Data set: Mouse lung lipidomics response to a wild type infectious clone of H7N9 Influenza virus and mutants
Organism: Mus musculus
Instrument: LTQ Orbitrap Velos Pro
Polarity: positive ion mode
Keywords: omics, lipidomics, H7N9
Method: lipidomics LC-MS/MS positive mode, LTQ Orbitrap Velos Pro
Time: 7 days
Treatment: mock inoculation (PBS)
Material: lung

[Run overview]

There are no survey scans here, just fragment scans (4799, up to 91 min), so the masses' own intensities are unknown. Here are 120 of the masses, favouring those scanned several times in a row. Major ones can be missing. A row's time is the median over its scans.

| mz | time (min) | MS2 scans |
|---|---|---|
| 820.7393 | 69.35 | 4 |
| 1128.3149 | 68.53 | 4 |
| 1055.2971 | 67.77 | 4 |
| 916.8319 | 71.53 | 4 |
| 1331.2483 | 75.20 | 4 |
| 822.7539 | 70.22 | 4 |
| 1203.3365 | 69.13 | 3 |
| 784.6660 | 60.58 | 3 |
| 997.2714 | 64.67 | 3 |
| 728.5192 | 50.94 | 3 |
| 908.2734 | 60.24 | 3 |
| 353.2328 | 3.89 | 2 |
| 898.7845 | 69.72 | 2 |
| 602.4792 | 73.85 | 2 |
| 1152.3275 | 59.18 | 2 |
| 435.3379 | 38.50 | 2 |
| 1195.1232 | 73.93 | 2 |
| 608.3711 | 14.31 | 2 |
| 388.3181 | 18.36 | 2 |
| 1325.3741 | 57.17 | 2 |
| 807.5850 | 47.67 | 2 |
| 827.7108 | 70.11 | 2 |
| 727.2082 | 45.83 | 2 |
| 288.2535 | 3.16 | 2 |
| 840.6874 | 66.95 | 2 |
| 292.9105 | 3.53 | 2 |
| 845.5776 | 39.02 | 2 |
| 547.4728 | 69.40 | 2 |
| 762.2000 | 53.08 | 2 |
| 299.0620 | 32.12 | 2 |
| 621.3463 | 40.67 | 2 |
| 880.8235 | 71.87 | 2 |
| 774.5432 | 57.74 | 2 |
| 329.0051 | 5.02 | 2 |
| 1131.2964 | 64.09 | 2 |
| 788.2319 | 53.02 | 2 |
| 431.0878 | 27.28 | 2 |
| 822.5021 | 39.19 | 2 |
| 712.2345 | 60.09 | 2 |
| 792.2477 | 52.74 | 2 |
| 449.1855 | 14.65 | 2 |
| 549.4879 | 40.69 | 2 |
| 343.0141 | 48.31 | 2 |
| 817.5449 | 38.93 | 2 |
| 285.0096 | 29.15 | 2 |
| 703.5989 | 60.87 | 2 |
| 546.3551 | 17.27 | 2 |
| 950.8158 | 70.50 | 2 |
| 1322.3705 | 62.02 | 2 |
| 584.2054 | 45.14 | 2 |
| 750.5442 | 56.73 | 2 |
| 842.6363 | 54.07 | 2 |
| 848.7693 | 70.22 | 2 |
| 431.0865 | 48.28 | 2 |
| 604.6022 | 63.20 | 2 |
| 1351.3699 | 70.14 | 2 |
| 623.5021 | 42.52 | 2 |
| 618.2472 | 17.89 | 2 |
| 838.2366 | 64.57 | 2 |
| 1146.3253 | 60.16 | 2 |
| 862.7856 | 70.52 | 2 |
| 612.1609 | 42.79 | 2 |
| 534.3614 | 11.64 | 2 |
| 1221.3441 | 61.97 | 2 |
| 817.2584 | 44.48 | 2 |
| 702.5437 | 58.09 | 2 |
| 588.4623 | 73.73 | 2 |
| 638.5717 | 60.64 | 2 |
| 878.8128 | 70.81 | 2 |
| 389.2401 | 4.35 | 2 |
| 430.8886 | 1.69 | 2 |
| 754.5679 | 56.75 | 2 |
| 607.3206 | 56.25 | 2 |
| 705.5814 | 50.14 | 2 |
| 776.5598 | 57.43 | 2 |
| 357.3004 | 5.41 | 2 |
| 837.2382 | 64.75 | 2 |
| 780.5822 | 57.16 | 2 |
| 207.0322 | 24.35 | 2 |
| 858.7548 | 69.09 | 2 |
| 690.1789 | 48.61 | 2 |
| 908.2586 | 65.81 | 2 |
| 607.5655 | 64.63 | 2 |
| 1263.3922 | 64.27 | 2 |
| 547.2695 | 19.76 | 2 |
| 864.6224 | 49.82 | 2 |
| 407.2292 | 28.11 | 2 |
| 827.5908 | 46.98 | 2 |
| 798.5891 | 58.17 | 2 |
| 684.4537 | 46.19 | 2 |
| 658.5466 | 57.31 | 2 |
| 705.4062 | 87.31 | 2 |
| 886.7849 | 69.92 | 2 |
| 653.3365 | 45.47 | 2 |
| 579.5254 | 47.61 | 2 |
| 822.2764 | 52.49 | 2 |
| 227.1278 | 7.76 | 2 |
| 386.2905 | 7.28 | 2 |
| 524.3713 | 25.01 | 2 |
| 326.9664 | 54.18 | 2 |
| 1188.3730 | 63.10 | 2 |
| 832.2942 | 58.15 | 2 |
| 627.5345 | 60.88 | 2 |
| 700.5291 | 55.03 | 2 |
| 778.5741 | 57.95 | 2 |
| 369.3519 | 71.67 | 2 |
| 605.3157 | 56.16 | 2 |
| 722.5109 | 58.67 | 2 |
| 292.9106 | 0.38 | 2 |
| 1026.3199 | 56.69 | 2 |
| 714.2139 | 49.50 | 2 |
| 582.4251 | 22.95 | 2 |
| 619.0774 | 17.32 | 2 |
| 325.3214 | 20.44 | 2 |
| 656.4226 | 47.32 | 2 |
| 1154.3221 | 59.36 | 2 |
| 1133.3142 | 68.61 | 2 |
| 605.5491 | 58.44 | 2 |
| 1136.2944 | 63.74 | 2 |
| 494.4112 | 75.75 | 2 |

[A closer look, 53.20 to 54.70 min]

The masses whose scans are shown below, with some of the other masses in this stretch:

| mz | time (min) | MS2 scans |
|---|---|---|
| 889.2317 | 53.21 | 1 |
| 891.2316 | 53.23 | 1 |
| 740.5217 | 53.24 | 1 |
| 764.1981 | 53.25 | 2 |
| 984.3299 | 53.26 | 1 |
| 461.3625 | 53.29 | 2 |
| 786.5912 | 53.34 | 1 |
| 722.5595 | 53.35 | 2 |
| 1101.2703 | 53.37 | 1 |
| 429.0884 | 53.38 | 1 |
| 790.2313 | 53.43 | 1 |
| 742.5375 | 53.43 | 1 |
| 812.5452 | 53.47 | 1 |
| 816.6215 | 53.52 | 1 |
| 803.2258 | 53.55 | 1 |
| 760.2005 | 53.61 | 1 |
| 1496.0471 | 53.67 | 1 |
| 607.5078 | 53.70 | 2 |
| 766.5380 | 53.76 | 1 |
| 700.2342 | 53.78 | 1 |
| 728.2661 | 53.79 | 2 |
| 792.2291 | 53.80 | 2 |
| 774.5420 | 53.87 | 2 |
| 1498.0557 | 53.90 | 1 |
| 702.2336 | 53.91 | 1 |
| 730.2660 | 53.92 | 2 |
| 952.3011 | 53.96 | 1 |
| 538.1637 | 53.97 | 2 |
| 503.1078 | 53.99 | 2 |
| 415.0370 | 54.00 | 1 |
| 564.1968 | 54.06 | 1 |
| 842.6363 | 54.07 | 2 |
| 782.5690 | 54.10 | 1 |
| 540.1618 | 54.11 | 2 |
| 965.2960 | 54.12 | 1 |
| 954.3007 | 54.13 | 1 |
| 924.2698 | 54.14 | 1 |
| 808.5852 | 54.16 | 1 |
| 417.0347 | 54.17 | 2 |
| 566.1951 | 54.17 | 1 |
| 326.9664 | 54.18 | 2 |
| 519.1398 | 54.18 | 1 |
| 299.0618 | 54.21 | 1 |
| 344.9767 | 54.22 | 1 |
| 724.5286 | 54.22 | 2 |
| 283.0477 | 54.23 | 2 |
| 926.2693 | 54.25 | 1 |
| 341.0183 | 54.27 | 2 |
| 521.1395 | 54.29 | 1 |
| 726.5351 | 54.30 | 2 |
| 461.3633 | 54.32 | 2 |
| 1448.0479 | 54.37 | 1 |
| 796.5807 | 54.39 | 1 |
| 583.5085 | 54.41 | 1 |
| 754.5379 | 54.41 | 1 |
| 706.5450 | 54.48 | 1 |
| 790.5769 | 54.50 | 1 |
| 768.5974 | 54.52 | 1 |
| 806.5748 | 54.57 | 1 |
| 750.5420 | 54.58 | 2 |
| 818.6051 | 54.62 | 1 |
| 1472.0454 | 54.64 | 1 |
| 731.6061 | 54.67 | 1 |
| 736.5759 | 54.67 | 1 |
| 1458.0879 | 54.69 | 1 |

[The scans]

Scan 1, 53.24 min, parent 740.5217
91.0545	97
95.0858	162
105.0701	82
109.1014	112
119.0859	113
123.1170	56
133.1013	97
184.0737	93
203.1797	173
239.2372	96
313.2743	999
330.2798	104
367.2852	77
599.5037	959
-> The ion is C41H75NO8P+. (p = 1.00). Class: Glycerophospholipids.
Peak assignments: m/z 599.5037 C39H67O4+ (loss of C2H8NO4P); m/z 367.2852 C22H39O4+; m/z 330.2798 C22H36NO+; m/z 313.2743 C19H37O3+; m/z 239.2372 C16H31O+; m/z 203.1797 C15H23+; m/z 184.0737 C5H15NO4P+; m/z 133.1013 C10H13+; m/z 123.1170 C9H15+; m/z 119.0859 C9H11+; m/z 109.1014 C8H13+; m/z 105.0701 C8H9+; m/z 95.0858 C7H11+; m/z 91.0545 C7H7+

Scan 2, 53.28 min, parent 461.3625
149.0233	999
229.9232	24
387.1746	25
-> Tentative composition C29H49O4+. (p = 0.72). Class: Benzene and substituted derivatives.
Peak assignments: m/z 149.0233 C8H5O3+
Candidates for C29H48O4 [M+H]+, with the chance of each: 1-O-decyl 2-O-undecyl benzene-1,2-dicarboxylate, CCCCCCCCCCCOC(=O)c1ccccc1C(=O)OCCCCCCCCCC 0.22; 1-O-decyl 2-O-(9-methyldecyl) benzene-1,2-dicarboxylate, CCCCCCCCCCOC(=O)c1ccccc1C(=O)OCCCCCCCCC(C)C 0.06; 2-O-(8-methylnonyl) 1-O-undecyl benzene-1,2-dicarboxylate, CCCCCCCCCCCOC(=O)c1ccccc1C(=O)OCCCCCCCC(C)C 0.04; CCCCCCCCCCCCCCOC(=O)c1ccccc1C(=O)OC(C)CCC(C)C 0.04; 1-O-butyl 2-O-heptadecyl benzene-1,2-dicarboxylate, CCCCCCCCCCCCCCCCCOC(=O)c1ccccc1C(=O)OCCCC 0.03; not listed 0.61

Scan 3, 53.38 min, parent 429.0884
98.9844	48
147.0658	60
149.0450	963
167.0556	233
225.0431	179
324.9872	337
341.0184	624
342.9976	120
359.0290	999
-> Reads as siloxane background ion. (p = 0.95)

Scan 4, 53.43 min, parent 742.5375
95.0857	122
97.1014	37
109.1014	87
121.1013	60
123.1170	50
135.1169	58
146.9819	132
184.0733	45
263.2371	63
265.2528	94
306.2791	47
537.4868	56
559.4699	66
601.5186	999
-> The ion is C41H77NO8P+. (p = 1.00). Class: Glycerophospholipids.
Peak assignments: m/z 601.5186 C39H69O4+ (loss of C2H8NO4P); m/z 537.4868 C34H65O4+; m/z 306.2791 C20H36NO+; m/z 265.2528 C18H33O+; m/z 263.2371 C18H31O+; m/z 184.0733 C5H15NO4P+; m/z 135.1169 C10H15+; m/z 123.1170 C9H15+; m/z 121.1013 C9H13+; m/z 109.1014 C8H13+; m/z 95.0857 C7H11+

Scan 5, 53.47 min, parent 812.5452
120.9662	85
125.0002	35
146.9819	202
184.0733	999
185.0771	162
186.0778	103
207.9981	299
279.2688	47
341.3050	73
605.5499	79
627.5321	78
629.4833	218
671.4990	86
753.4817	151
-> Lipid PS 38:4 (C44H78NO10P, [M+H]+); chains and positions are not fixed. (p = 0.94).
Peak assignments: m/z 605.5499 C39H73O4+; m/z 341.3050 C21H41O3+; m/z 279.2688 C19H35O+; m/z 184.0733 C5H15NO4P+

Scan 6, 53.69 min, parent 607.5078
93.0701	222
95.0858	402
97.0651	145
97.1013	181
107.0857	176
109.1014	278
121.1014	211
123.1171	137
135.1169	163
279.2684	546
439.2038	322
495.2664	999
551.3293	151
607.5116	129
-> Low-mass fragments fit 135.1169 C10H15+, 123.1171 C9H15+, 121.1014 C9H13+, 109.1014 C8H13+, 107.0857 C8H11+, 97.1013 C7H13+, 97.0651 C6H9O+, 95.0858 C7H11+, 93.0701 C7H9+.

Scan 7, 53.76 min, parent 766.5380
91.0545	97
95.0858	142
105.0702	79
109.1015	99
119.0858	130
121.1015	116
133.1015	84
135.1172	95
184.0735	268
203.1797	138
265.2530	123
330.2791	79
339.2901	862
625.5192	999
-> The ion is C43H77NO8P+. (p = 1.00). Class: Glycerophospholipids.
Peak assignments: m/z 625.5192 C41H69O4+ (loss of C2H8NO4P); m/z 339.2901 C21H39O3+; m/z 330.2791 C22H36NO+; m/z 265.2530 C18H33O+; m/z 203.1797 C15H23+; m/z 184.0735 C5H15NO4P+; m/z 135.1172 C10H15+; m/z 133.1015 C10H13+; m/z 121.1015 C9H13+; m/z 119.0858 C9H11+; m/z 109.1015 C8H13+; m/z 105.0702 C8H9+; m/z 95.0858 C7H11+; m/z 91.0545 C7H7+

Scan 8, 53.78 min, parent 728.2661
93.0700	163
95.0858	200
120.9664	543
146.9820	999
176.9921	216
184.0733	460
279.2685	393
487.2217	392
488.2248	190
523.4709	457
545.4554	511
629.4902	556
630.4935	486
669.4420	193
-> Low-mass fragments fit 95.0858 C7H11+, 93.0700 C7H9+.

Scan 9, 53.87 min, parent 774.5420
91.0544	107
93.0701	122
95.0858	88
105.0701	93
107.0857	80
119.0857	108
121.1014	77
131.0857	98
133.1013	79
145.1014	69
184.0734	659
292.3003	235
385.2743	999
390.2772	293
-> The ion is C45H77NO7P+. (p = 1.00). Class: Glycerophospholipids.
Peak assignments: m/z 390.2772 C20H41NO4P+; m/z 385.2743 C25H37O3+; m/z 292.3003 C20H38N+; m/z 184.0734 C5H15NO4P+; m/z 145.1014 C11H13+; m/z 133.1013 C10H13+; m/z 131.0857 C10H11+; m/z 121.1014 C9H13+; m/z 119.0857 C9H11+; m/z 107.0857 C8H11+; m/z 105.0701 C8H9+; m/z 95.0858 C7H11+; m/z 93.0701 C7H9+; m/z 91.0544 C7H7+

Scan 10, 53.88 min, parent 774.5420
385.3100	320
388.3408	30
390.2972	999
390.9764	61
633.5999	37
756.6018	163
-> The ion is C45H77NO7P+. This scan alone may not settle the call.

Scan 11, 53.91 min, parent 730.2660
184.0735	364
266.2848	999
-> Ranked ion formulas (unconfirmed): C27H50NNaO18P+, score 0.19.

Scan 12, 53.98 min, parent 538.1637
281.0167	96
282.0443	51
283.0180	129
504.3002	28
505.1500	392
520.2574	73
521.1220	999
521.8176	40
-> Ranked ion formulas (unconfirmed): C25H27F3N3O5S+, score 0.48.

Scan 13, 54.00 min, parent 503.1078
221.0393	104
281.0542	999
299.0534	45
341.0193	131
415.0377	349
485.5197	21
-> Reads as siloxane background ion. This scan alone may not settle the call. (p = 0.93)

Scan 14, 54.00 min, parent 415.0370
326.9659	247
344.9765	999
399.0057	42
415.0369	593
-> Reads as inorganic or metal-containing ion. (p = 0.80)

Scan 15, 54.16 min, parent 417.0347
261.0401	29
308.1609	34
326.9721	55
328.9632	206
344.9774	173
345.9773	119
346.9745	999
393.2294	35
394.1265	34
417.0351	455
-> Reads as inorganic or metal-containing ion. (p = 0.80)

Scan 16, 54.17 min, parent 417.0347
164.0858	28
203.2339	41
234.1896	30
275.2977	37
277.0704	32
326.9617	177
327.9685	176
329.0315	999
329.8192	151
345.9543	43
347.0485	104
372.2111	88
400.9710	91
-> Reads as inorganic or metal-containing ion. This scan alone may not settle the call. (p = 0.78)

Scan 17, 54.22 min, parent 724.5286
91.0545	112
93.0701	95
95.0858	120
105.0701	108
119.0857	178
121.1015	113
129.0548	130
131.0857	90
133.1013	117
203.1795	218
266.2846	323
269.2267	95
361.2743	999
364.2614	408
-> The ion is C41H75NO7P+. (p = 1.00). Class: Glycerophospholipids.
Peak assignments: m/z 364.2614 C18H39NO4P+; m/z 361.2743 C23H37O3+; m/z 269.2267 C20H29+; m/z 266.2846 C18H36N+; m/z 203.1795 C15H23+; m/z 133.1013 C10H13+; m/z 131.0857 C10H11+; m/z 129.0548 C6H9O3+; m/z 121.1015 C9H13+; m/z 119.0857 C9H11+; m/z 105.0701 C8H9+; m/z 95.0858 C7H11+; m/z 93.0701 C7H9+; m/z 91.0545 C7H7+

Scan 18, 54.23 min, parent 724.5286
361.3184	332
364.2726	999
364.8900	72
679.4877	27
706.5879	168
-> The ion is C41H75NO7P+. (p = 0.98) Class: Glycerophospholipids. This scan alone may not settle the call.

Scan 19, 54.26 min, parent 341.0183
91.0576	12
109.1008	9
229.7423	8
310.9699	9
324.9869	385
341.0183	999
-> Ranked ion formulas (unconfirmed): C14H14ClN2O2S2+, score 0.13.

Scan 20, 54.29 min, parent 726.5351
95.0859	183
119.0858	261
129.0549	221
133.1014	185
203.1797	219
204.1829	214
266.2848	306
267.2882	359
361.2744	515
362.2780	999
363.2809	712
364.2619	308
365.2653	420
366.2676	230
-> Low-mass fragments fit 133.1014 C10H13+, 129.0549 C6H9O3+, 119.0858 C9H11+, 95.0859 C7H11+.

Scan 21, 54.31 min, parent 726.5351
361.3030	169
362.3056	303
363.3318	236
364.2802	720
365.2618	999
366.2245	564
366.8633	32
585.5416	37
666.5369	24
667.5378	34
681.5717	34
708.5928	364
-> Tentative composition C41H75NO7P+. The selected precursor is its M+2 isotope peak.

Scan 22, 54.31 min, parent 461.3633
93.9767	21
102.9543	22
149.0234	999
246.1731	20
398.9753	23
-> Tentative composition C29H49O4+. (p = 0.59).
Peak assignments: m/z 149.0234 C8H5O3+
Candidates for C29H48O4 [M+H]+, with the chance of each: 1-O-decyl 2-O-undecyl benzene-1,2-dicarboxylate, CCCCCCCCCCCOC(=O)c1ccccc1C(=O)OCCCCCCCCCC 0.16; 1-O-decyl 2-O-(9-methyldecyl) benzene-1,2-dicarboxylate, CCCCCCCCCCOC(=O)c1ccccc1C(=O)OCCCCCCCCC(C)C 0.05; 1-O-hexadecyl 2-O-(3-methylbutyl) benzene-1,2-dicarboxylate, CCCCCCCCCCCCCCCCOC(=O)c1ccccc1C(=O)OCCC(C)C 0.04; CCCCCCCCCCCCCCOC(=O)c1ccccc1C(=O)OC(C)CCC(C)C 0.03; not listed 0.72

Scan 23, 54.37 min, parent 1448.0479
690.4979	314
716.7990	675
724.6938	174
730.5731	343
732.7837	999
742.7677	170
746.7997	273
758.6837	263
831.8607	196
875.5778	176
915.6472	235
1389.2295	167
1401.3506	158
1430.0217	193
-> Tentative composition C82H149N2O14P2+. Another ion of the same compound would help confirm this. Some main peaks are unassigned, so the spectrum may be mixed.

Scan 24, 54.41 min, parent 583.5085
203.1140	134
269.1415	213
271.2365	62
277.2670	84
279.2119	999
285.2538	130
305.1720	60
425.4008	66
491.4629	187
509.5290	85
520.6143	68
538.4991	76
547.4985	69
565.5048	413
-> Tentative composition C39H67O3+. (p = 0.56).
Peak assignments: m/z 491.4629 C36H59+ (loss of C3H8O3); m/z 425.4008 C27H53O3+ (loss of C12H14); m/z 279.2119 C21H27+

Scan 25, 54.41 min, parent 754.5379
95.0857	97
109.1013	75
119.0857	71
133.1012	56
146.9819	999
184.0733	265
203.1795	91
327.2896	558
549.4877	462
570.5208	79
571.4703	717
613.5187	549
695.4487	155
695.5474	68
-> The ion is C42H77NO8P+.

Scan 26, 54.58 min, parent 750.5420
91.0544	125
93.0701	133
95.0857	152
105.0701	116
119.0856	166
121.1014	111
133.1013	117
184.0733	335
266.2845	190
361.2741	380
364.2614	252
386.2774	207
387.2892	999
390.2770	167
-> The ion is C43H77NO7P+. (p = 1.00).
Peak assignments: m/z 390.2770 C20H41NO4P+; m/z 387.2892 C25H39O3+; m/z 364.2614 C18H39NO4P+; m/z 361.2741 C23H37O3+; m/z 266.2845 C18H36N+; m/z 184.0733 C5H15NO4P+; m/z 133.1013 C10H13+; m/z 121.1014 C9H13+; m/z 119.0856 C9H11+; m/z 105.0701 C8H9+; m/z 95.0857 C7H11+; m/z 93.0701 C7H9+; m/z 91.0544 C7H7+

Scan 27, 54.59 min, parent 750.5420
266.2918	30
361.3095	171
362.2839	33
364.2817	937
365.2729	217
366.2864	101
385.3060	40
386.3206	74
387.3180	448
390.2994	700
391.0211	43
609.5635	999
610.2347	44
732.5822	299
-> The ion is C43H77NO7P+. (p = 0.96). Class: Glycerophospholipids. This scan alone may not settle the call.
Peak assignments: m/z 609.5635 C42H73O2+ (loss of CH4NO5P); m/z 390.2994 C24H40NO3+; m/z 365.2729 C25H35NO+•; m/z 361.3095 C24H41O2+

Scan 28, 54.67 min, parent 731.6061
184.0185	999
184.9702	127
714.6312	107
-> The ion is C41H84N2O6P+.

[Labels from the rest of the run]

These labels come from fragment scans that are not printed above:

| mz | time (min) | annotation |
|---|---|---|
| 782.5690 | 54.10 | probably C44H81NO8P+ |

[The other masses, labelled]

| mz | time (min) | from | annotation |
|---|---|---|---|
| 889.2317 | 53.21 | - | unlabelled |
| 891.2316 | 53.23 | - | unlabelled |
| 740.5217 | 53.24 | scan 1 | C41H75NO8P+ |
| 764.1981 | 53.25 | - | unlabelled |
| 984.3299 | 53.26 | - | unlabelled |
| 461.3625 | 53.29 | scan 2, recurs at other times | tentatively C29H49O4+ (perhaps background, or a peak's tail) |
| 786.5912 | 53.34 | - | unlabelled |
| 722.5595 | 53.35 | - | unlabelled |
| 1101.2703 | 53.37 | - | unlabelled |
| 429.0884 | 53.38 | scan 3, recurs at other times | probably a siloxane background ion (perhaps background, or a peak's tail) |
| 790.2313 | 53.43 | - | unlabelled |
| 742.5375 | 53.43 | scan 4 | C41H77NO8P+ |
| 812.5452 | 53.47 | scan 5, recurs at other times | PS 38:4, C44H78NO10P [M+H]+ (perhaps background, or a peak's tail) |
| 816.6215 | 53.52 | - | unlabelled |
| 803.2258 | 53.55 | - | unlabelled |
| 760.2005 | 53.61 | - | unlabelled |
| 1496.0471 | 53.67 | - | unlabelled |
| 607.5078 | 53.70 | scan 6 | unlabelled |
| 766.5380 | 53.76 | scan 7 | C43H77NO8P+ |
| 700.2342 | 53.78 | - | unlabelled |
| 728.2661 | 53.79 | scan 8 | unlabelled |
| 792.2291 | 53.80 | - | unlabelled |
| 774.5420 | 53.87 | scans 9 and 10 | C45H77NO7P+ |
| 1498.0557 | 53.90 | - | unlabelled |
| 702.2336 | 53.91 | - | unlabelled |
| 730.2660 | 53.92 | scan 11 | unlabelled |
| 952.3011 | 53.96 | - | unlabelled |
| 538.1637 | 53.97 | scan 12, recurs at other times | unlabelled (perhaps background, or a peak's tail) |
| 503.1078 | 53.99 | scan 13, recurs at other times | probably a siloxane background ion (perhaps background, or a peak's tail) |
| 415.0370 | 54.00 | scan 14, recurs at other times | probably an inorganic or metal-containing ion (perhaps background, or a peak's tail) |
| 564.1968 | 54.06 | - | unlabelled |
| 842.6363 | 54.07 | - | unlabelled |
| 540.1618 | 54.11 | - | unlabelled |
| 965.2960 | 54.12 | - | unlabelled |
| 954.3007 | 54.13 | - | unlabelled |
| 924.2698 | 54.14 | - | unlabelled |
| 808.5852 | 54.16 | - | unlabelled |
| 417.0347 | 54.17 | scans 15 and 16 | probably an inorganic or metal-containing ion |
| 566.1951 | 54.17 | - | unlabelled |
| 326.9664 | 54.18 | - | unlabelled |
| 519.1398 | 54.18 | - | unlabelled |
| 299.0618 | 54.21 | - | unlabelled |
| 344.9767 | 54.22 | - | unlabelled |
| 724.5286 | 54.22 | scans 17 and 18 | C41H75NO7P+ |
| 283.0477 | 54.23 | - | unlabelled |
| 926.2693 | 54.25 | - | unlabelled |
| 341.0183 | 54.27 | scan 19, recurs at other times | unlabelled (perhaps background, or a peak's tail) |
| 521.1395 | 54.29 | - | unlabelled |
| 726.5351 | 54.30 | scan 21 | perhaps an isotope peak of C41H75NO7P+ |
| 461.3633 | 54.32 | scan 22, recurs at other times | tentatively C29H49O4+ (perhaps background, or a peak's tail) |
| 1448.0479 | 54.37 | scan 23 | tentatively C82H149N2O14P2+ (the spectrum may be mixed) |
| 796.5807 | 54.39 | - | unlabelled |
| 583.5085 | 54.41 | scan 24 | tentatively C39H67O3+ |
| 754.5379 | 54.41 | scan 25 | probably C42H77NO8P+ |
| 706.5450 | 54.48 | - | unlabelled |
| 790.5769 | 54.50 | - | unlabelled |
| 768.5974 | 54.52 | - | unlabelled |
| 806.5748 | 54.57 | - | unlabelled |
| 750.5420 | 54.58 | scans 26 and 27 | C43H77NO7P+ |
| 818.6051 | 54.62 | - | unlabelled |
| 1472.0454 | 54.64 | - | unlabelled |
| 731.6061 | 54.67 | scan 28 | probably C41H84N2O6P+ |
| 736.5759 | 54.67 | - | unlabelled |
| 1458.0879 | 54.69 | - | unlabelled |